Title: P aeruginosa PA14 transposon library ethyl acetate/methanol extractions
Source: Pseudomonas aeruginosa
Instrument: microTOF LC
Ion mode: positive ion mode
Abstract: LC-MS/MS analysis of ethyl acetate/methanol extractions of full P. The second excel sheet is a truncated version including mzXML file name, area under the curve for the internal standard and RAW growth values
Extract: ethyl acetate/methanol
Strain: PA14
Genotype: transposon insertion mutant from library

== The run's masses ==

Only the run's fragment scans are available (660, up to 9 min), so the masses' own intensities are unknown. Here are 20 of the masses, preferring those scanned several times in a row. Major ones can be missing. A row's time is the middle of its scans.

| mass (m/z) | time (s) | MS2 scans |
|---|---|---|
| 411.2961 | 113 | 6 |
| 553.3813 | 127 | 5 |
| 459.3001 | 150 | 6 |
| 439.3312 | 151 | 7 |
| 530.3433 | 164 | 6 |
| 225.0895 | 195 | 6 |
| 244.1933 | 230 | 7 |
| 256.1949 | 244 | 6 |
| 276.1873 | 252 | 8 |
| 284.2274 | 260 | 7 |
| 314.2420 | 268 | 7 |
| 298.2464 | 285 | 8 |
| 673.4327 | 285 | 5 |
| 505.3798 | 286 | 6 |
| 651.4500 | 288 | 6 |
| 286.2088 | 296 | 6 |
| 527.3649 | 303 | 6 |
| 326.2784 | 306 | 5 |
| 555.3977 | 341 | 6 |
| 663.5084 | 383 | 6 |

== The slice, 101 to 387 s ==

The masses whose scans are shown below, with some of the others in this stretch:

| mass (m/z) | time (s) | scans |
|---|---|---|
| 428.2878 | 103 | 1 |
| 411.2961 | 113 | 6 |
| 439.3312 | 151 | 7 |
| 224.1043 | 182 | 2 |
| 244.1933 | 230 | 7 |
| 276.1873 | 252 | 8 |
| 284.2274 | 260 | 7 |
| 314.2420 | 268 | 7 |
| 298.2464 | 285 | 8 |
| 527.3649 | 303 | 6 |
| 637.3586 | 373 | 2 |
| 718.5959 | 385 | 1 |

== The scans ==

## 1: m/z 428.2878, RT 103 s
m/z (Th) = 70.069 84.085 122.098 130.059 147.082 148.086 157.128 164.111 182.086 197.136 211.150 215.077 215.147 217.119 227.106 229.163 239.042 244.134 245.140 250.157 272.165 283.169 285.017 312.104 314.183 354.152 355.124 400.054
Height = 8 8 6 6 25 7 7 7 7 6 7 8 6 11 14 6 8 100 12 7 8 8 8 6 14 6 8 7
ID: Tentative composition C20H38N5O5+. This ion alone may not settle the call. Much of the strong signal is not assigned to this ion.

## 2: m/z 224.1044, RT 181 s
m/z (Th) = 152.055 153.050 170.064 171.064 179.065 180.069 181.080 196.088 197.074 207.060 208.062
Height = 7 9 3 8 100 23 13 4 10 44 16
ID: Tentative composition C13H11N4+. The selected precursor is its M+1 isotope peak.

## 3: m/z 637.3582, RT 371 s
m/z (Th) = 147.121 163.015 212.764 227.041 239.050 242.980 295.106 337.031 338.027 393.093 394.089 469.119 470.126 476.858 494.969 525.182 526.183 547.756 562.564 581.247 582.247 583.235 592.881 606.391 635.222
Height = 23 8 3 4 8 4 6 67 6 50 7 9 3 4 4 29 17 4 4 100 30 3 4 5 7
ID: Tentative composition C33H53N2O8S+. The call may need more than this one scan. Much of the strong signal is not assigned to this ion.

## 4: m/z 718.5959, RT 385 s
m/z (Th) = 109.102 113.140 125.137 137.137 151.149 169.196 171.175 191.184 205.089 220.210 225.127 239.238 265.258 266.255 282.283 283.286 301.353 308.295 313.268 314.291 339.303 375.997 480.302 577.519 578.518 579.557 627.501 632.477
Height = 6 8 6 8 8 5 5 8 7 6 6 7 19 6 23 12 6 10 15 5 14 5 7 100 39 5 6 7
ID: Tentative composition C44H80NO6+.
Assigned peaks:
109.102 C8H13+
151.149 C11H19+
169.196 C12H25+
171.175 C11H23O+
225.127 C16H17O+
239.238 C16H31O+
308.295 C20H38NO+
339.303 C25H39+
577.519 C37H69O4+
578.518 C36H68NO4+

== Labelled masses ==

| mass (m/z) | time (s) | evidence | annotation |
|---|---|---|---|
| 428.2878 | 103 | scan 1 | tentatively C20H38N5O5+ (the spectrum may be mixed) |
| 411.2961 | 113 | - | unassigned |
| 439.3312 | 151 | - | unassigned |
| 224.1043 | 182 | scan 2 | perhaps an isotope peak of C13H11N4+ |
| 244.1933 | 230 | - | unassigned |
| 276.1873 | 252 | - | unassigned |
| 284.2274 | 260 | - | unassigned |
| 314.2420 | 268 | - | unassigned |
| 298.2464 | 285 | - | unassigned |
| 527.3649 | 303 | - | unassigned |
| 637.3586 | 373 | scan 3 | tentatively C33H53N2O8S+ (the spectrum may be mixed) |
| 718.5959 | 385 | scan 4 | tentatively C44H80NO6+ |